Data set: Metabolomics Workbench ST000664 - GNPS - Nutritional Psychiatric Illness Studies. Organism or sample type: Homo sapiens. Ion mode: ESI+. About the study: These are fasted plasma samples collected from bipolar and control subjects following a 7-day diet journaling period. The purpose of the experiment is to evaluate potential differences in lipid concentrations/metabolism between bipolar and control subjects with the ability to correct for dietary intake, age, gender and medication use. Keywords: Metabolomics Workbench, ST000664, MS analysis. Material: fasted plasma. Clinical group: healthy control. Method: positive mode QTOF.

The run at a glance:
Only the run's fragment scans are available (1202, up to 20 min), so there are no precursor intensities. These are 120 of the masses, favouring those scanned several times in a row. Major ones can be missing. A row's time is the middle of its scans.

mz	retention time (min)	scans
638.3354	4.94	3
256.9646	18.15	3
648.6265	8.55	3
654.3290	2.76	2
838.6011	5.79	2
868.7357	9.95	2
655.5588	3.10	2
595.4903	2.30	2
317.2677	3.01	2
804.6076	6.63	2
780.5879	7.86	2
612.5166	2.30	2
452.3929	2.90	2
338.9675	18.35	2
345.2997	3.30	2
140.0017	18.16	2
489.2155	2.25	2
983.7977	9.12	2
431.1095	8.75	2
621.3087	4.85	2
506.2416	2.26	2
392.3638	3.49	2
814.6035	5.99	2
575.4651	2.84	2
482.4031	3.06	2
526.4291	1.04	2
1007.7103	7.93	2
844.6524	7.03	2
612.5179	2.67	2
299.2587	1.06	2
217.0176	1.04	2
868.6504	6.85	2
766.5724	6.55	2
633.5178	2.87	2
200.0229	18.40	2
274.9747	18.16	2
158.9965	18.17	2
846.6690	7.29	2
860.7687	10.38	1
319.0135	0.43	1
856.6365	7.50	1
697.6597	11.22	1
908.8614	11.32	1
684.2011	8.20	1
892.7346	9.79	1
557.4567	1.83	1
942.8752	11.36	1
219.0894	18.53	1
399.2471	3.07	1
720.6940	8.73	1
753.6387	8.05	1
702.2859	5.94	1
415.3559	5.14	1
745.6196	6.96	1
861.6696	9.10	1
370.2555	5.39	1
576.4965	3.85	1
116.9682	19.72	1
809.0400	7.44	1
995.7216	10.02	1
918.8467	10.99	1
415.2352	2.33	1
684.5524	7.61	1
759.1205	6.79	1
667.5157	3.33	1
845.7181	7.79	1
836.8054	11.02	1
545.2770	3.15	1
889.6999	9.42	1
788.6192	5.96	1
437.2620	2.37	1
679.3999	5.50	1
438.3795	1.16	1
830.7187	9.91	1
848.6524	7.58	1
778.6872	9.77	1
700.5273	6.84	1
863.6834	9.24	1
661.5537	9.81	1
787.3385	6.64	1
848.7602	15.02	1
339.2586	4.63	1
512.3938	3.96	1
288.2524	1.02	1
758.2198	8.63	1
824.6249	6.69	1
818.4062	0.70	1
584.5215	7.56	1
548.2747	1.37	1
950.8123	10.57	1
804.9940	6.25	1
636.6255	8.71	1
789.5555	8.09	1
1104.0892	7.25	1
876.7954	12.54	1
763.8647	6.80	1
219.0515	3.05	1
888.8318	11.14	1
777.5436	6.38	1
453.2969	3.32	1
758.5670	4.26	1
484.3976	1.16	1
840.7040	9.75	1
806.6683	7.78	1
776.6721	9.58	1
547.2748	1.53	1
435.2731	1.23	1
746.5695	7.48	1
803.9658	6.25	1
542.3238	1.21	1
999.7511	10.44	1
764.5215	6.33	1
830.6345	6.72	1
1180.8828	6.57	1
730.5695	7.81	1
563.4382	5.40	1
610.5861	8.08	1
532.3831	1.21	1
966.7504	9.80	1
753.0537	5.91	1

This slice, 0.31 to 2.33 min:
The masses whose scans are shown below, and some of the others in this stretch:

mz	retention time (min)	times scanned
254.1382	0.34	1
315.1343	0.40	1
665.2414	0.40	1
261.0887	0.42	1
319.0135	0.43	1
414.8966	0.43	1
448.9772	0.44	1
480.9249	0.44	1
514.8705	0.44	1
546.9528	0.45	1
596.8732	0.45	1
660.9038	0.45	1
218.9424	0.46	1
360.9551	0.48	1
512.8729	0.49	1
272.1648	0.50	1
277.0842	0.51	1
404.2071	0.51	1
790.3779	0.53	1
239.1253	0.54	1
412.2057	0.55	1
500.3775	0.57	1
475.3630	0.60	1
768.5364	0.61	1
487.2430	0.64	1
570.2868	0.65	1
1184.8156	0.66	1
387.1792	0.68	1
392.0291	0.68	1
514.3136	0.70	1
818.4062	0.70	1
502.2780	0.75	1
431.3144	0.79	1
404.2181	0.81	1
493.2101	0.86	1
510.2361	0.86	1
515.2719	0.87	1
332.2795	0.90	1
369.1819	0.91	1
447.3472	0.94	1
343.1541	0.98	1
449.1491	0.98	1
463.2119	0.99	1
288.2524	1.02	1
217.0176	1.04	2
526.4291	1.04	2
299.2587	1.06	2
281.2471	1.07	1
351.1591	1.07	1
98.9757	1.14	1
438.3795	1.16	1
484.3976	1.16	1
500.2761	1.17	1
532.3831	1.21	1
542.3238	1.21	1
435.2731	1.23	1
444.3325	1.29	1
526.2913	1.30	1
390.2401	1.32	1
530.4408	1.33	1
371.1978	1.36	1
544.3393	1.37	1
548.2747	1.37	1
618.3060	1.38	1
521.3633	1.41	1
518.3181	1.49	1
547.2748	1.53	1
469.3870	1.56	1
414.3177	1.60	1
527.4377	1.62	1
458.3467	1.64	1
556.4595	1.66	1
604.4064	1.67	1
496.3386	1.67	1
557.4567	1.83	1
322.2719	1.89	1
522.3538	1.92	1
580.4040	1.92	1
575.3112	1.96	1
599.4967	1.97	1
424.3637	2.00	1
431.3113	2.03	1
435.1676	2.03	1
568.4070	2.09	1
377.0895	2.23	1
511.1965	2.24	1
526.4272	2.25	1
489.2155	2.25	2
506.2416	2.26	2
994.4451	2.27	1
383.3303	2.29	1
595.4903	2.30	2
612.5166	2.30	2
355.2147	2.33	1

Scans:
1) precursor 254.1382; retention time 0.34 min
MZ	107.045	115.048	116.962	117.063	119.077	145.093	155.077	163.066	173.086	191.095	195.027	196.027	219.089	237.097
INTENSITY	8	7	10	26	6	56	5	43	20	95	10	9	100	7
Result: Ion formula C13H20NO4+; adduct and structure open. A better scan would help confirm this.

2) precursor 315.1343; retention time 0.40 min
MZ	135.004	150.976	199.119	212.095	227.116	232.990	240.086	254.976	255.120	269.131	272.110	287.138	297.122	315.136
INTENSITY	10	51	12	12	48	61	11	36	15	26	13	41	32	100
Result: Ion formula C17H19N2O4+; adduct and structure open. A better scan would help confirm this.

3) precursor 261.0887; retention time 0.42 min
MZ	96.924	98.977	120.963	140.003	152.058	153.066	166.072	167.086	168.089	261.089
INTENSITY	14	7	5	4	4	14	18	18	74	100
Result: Ion formula C13H18KO3+; adduct and structure open. Another ion of the same compound would help confirm this. Much of the strong signal is not assigned to this ion.

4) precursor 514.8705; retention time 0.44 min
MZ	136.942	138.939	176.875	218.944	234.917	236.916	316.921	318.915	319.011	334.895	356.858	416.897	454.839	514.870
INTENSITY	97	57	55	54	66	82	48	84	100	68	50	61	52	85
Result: Likely inorganic or metal-containing ion.

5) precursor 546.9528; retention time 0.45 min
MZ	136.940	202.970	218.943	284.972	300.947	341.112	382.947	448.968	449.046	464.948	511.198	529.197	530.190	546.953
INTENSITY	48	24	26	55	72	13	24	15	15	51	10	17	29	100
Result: Likely inorganic or metal-containing ion. A better scan would help confirm this.

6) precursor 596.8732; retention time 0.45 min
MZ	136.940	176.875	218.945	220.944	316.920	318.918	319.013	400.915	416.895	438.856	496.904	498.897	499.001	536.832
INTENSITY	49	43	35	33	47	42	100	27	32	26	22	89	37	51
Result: Likely inorganic or metal-containing ion.

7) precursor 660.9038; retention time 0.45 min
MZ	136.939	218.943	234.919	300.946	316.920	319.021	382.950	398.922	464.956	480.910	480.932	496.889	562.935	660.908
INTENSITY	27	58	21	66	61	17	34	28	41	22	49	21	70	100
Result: Likely inorganic or metal-containing ion.

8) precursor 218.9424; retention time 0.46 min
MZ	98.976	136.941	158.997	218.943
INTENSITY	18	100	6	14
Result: Likely inorganic or metal-containing ion.

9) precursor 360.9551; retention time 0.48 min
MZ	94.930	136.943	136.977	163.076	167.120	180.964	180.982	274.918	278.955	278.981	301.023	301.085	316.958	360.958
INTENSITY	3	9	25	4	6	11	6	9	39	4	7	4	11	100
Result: Likely inorganic or metal-containing ion.

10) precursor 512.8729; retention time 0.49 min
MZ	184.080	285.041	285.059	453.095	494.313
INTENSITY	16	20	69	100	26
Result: Likely inorganic or metal-containing ion. A better scan would help confirm this.

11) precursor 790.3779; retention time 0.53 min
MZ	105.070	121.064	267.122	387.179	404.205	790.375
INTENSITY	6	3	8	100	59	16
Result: Likely formula C22H26O6 ([2M+NH4]+, ion C44H56NO12+). Another ion of the same compound would help confirm this.
Annotated peaks: 105.070 C8H9+; 267.122 C14H19O5+; 387.179 C22H27O6+; 790.375 precursor

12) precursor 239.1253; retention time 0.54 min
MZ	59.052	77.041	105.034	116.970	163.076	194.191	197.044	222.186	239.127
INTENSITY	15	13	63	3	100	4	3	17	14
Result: Likely formula C13H18O4 ([M+H]+, ion C13H19O4+). A better scan would help confirm this.
Candidates for C13H18O4 [M+H]+, with the chance of each: 1-(2-hydroxypropoxy)propan-2-yl benzoate, CC(O)COCC(C)OC(=O)c1ccccc1 (13%); 1-(1-hydroxypropan-2-yloxy)propan-2-yl benzoate, CC(CO)OCC(C)OC(=O)c1ccccc1 (4%); none of these (83%)
Annotated peaks: 105.034 C7H5O+; 163.076 C10H11O2+; 239.127 precursor

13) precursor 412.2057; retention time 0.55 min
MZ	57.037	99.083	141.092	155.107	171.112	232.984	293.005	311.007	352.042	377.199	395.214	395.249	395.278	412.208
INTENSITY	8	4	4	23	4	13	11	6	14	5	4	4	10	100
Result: By mass alone: 141.092 C8H13O2+.

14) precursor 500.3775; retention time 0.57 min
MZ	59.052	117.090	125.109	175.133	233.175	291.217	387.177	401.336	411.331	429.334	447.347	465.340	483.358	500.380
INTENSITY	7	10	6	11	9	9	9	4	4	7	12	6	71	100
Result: Ion formula probably C24H54NO9+. A better scan would help confirm this.

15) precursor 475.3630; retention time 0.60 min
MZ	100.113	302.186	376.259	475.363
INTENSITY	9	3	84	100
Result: Candidate ion formulas, none certain: C27H47N4O3+, score 0.11. By mass alone: 100.113 C6H14N+.

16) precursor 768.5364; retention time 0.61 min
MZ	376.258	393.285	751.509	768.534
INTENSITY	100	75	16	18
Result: Tentatively CC(C)(C)C(=O)Nc1cc(NC(=O)C(C)(C)C)cc(NC(=O)C(C)(C)C)c1 (C21H33N3O3, [2M+NH4]+). Another ion of the same compound would help confirm this.
Annotated peaks: 751.509 C42H67N6O6+; 768.534 precursor

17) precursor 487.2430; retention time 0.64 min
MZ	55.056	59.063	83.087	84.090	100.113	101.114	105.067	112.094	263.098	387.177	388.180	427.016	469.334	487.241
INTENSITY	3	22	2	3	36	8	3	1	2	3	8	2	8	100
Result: By mass alone: 100.113 C6H14N+, 83.087 C6H11+, 55.056 C4H7+.

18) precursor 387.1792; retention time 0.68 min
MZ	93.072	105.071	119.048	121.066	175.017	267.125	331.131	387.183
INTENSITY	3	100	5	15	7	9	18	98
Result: Tentatively Cc1ccc(C2OC3COC(c4ccc(C)cc4)OC3C(C(O)CO)O2)cc1 (C22H26O6, [M+H]+).
Candidates for C22H26O6 [M+H]+, with the chance of each: Cc1ccc(C2OC3COC(c4ccc(C)cc4)OC3C(C(O)CO)O2)cc1 (51%); Cc1ccc(C2OCC(C(O)C(O)C3COC(c4ccc(C)cc4)O3)O2)cc1 (5%); none of these (44%)
Annotated peaks: 105.071 C8H9+; 119.048 C8H7O+; 267.125 C14H19O5+; 387.183 precursor

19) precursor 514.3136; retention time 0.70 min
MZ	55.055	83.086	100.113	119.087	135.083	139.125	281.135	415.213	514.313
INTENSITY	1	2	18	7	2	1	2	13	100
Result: By mass alone: 100.113 C6H14N+, 83.086 C6H11+.

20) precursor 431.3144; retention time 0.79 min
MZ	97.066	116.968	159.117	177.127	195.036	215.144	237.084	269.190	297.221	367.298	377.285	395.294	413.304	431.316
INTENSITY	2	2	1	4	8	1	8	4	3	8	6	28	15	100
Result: Tentatively CC(CCCC(C)C1CCC2C3C(O)CC4=CC(=O)CCC4(C)C3CCC12C)C(=O)O (C27H42O4, [M+H]+).
Candidates for C27H42O4 [M+H]+, with the chance of each: CC(CCCC(C)C1CCC2C3C(O)CC4=CC(=O)CCC4(C)C3CCC12C)C(=O)O (60%); CC(CCCC(C)C1(O)CCC2C3CCC4=CC(=O)CCC4(C)C3CCC21C)C(=O)O (5%); CC(CCCC(C)C1C(O)CC2C3CC=C4CC(=O)CCC4(C)C3CCC21C)C(=O)O (4%); none of these (31%)
Annotated peaks: 97.066 C6H9O+; 159.117 C12H15+; 177.127 C12H17O+; 215.144 C15H19O+; 269.190 C19H25O+; 297.221 C21H29O+; 367.298 C26H39O+; 377.285 C27H37O+; 395.294 C27H39O2+; 413.304 C27H41O3+; 431.316 precursor

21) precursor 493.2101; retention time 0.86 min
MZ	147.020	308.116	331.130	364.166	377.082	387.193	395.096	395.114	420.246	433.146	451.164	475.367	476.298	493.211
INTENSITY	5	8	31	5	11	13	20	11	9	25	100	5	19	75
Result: Ion formula probably C22H39O8P2+. Another ion of the same compound would help confirm this.

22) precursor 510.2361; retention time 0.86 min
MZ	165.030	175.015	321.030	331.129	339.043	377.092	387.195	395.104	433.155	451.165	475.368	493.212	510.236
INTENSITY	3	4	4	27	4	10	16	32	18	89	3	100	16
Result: Likely formula C22H38O8P2 ([M+NH4]+, ion C22H42NO8P2+). A better scan would help confirm this.
Annotated peaks: 395.104 C15H25O8P2+; 433.155 C19H31O7P2+; 451.165 C19H33O8P2+; 493.212 C22H39O8P2+; 510.236 precursor

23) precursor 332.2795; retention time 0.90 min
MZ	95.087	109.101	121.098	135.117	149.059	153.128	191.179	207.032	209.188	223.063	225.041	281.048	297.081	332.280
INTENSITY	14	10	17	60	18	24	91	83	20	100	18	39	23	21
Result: Likely siloxane background ion.

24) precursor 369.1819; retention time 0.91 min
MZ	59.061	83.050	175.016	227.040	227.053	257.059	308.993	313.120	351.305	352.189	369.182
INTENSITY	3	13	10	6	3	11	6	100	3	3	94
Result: Ion formula probably C21H25N2O4+. A better scan would help confirm this.
Annotated peaks: 83.050 C5H7O+; 313.120 C17H17N2O4+; 369.182 precursor

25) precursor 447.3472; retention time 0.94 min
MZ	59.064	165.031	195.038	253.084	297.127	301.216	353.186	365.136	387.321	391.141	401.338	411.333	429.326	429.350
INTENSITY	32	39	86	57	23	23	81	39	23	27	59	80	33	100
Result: Ion formula probably C28H47O4+. A better scan would help confirm this.

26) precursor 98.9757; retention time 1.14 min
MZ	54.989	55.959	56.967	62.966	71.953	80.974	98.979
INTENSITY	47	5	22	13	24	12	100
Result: Likely inorganic or metal-containing ion.

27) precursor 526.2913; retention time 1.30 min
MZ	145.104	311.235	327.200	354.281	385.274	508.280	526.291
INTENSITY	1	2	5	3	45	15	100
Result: Fragments are those of a lysophosphatidylethanolamine. Mass fits LPE 22:6, C27H44NO7P, as [M+H]+.
Annotated peaks: 354.281 C24H36NO+; 385.274 C25H37O3+; 508.280 C27H43NO6P+; 526.291 precursor

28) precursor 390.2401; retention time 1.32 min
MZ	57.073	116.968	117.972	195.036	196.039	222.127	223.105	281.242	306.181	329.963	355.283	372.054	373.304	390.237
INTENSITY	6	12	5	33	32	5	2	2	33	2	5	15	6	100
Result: Candidate ion formulas, none certain: C19H37NO5P+, score 0.09.

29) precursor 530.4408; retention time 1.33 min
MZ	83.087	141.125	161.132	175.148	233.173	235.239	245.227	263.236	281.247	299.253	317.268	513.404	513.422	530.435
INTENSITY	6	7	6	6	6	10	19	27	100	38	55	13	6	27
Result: Likely formula C30H56O6 ([M+NH4]+, ion C30H60NO6+).
Annotated peaks: 83.087 C6H11+; 161.132 C12H17+; 175.148 C13H19+; 245.227 C18H29+; 263.236 C18H31O+; 281.247 C18H33O2+; 317.268 C18H37O4+

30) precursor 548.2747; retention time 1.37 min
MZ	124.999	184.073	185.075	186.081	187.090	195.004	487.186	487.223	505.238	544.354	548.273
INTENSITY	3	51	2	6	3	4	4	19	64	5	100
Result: Comes out with scan 27, and together they fit one molecule, C27H44NO7P, as [M+H]+ there and [M+Na]+ here. So this ion is probably C27H44NNaO7P+.
Annotated peaks: 195.004 C3H9NaO6P+; 487.223 C25H37NaO6P+; 548.273 precursor

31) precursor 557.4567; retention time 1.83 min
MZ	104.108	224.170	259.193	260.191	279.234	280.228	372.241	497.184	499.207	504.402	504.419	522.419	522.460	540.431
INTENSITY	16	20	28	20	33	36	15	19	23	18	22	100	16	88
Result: Precursor loses NH3 to 540.431, H2O + NH3 to 522.419. By mass alone: 104.108 C5H14NO+.

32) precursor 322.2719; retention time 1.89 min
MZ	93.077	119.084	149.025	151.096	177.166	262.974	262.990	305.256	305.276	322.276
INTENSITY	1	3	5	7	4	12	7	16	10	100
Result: Ion formula C20H36NO2+; adduct and structure open. A better scan would help confirm this.

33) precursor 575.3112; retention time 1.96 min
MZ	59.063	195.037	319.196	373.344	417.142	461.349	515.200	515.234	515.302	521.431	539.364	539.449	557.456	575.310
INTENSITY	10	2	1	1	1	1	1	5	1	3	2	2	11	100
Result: No confident match or formula.

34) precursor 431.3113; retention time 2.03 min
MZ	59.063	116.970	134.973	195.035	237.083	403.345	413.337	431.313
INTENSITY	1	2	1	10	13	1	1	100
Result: Ion formula probably C25H44NaO4+. Another ion of the same compound would help confirm this.

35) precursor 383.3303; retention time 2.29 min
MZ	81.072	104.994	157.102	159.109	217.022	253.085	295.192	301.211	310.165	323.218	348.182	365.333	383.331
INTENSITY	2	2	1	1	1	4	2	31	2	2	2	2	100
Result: Ion formula probably C27H43O+. The call may need more than this one scan.

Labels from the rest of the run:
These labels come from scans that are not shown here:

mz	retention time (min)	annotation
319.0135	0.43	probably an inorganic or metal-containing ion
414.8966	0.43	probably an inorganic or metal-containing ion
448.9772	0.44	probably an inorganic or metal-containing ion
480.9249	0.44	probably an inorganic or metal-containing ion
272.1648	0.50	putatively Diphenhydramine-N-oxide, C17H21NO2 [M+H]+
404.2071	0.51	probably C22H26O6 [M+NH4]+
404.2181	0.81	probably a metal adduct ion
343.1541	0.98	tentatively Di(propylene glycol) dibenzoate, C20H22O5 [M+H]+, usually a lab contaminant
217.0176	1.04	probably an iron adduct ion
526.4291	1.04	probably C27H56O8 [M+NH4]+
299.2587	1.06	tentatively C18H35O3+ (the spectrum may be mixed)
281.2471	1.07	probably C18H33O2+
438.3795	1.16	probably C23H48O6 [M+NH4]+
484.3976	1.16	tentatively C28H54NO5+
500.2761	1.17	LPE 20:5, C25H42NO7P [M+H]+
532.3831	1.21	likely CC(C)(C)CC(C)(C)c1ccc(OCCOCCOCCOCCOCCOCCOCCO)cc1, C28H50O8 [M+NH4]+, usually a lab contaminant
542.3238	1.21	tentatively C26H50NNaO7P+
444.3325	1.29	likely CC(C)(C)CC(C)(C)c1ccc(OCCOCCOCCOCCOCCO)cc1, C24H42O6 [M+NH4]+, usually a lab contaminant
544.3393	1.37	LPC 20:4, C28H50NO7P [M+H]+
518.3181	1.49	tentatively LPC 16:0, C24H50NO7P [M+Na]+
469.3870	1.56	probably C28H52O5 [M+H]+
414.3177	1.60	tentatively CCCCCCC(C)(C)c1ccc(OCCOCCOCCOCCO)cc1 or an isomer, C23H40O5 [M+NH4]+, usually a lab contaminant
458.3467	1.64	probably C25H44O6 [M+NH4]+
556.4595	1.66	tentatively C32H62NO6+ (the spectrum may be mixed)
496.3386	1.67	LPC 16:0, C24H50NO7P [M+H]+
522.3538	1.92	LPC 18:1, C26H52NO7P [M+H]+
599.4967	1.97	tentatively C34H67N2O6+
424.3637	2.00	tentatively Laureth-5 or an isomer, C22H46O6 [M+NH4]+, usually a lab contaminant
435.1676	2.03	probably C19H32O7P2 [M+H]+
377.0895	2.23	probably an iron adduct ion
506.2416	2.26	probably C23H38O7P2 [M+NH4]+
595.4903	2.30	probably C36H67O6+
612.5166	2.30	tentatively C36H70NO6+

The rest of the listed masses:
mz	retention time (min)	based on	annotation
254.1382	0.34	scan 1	probably C13H20NO4+
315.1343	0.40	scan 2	probably C17H19N2O4+
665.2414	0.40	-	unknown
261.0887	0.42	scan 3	probably C13H18KO3+ (the spectrum may be mixed)
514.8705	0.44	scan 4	probably an inorganic or metal-containing ion
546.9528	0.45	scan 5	probably an inorganic or metal-containing ion
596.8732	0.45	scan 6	probably an inorganic or metal-containing ion
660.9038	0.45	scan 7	probably an inorganic or metal-containing ion
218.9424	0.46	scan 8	probably an inorganic or metal-containing ion
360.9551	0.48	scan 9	probably an inorganic or metal-containing ion
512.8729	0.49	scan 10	probably an inorganic or metal-containing ion
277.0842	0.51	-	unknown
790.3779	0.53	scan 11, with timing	probably [2M+NH4]+ of the molecule that gives 404.2071 (C22H26O6)
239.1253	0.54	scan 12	probably C13H18O4 [M+H]+
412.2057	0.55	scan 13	unknown
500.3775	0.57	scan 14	tentatively C24H54NO9+
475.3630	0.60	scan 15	unknown
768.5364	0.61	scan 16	tentatively CC(C)(C)C(=O)Nc1cc(NC(=O)C(C)(C)C)cc(NC(=O)C(C)(C)C)c1, C21H33N3O3 [2M+NH4]+, usually a lab contaminant
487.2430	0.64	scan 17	unknown
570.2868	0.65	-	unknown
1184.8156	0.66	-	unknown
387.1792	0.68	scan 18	tentatively Cc1ccc(C2OC3COC(c4ccc(C)cc4)OC3C(C(O)CO)O2)cc1, C22H26O6 [M+H]+
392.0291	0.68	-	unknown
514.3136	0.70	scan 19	unknown
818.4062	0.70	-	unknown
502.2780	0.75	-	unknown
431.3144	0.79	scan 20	tentatively CC(CCCC(C)C1CCC2C3C(O)CC4=CC(=O)CCC4(C)C3CCC12C)C(=O)O, C27H42O4 [M+H]+
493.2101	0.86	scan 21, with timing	probably [M+H]+ of the molecule that gives 510.2361 (C22H38O8P2)
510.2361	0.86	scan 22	probably C22H38O8P2 [M+NH4]+
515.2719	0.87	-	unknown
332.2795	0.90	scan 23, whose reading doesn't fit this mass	unknown
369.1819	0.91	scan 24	tentatively C21H25N2O4+
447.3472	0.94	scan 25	tentatively C28H47O4+
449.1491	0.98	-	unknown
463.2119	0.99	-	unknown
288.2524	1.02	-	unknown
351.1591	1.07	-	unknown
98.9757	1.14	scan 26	probably an inorganic or metal-containing ion
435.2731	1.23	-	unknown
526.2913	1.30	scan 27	LPE 22:6, C27H44NO7P [M+H]+
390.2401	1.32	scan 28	unknown
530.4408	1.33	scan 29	probably C30H56O6 [M+NH4]+
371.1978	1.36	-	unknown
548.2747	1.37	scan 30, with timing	probably [M+Na]+ of the molecule that gives 526.2913 (LPE 22:6)
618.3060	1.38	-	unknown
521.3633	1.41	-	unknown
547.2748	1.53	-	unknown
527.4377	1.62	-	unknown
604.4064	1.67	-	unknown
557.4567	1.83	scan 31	unknown
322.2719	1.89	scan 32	probably C20H36NO2+
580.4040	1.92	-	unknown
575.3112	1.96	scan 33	unknown
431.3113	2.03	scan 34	tentatively C25H44NaO4+
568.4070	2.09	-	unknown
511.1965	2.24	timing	probably [M+Na]+ of the molecule that gives 506.2416 (C23H38O7P2)
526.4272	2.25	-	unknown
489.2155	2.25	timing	probably [M+H]+ of the molecule that gives 506.2416 (C23H38O7P2)
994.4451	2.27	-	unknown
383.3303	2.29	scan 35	tentatively C27H43O+
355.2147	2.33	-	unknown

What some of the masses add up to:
- At 0.51 min, 2 masses probably come from one molecule, C22H26O6: 404.2071 [M+NH4]+ and 790.3779 [2M+NH4]+.
- At 0.86 min, 2 masses probably come from one molecule, C22H38O8P2: 510.2361 [M+NH4]+ and 493.2101 [M+H]+.
- At 1.30 min, 2 masses probably come from one molecule, LPE 22:6 (C27H44NO7P): 526.2913 [M+H]+ and 548.2747 [M+Na]+.
- At 2.26 min, 3 masses probably come from one molecule, C23H38O7P2: 506.2416 [M+NH4]+, 489.2155 [M+H]+ and 511.1965 [M+Na]+.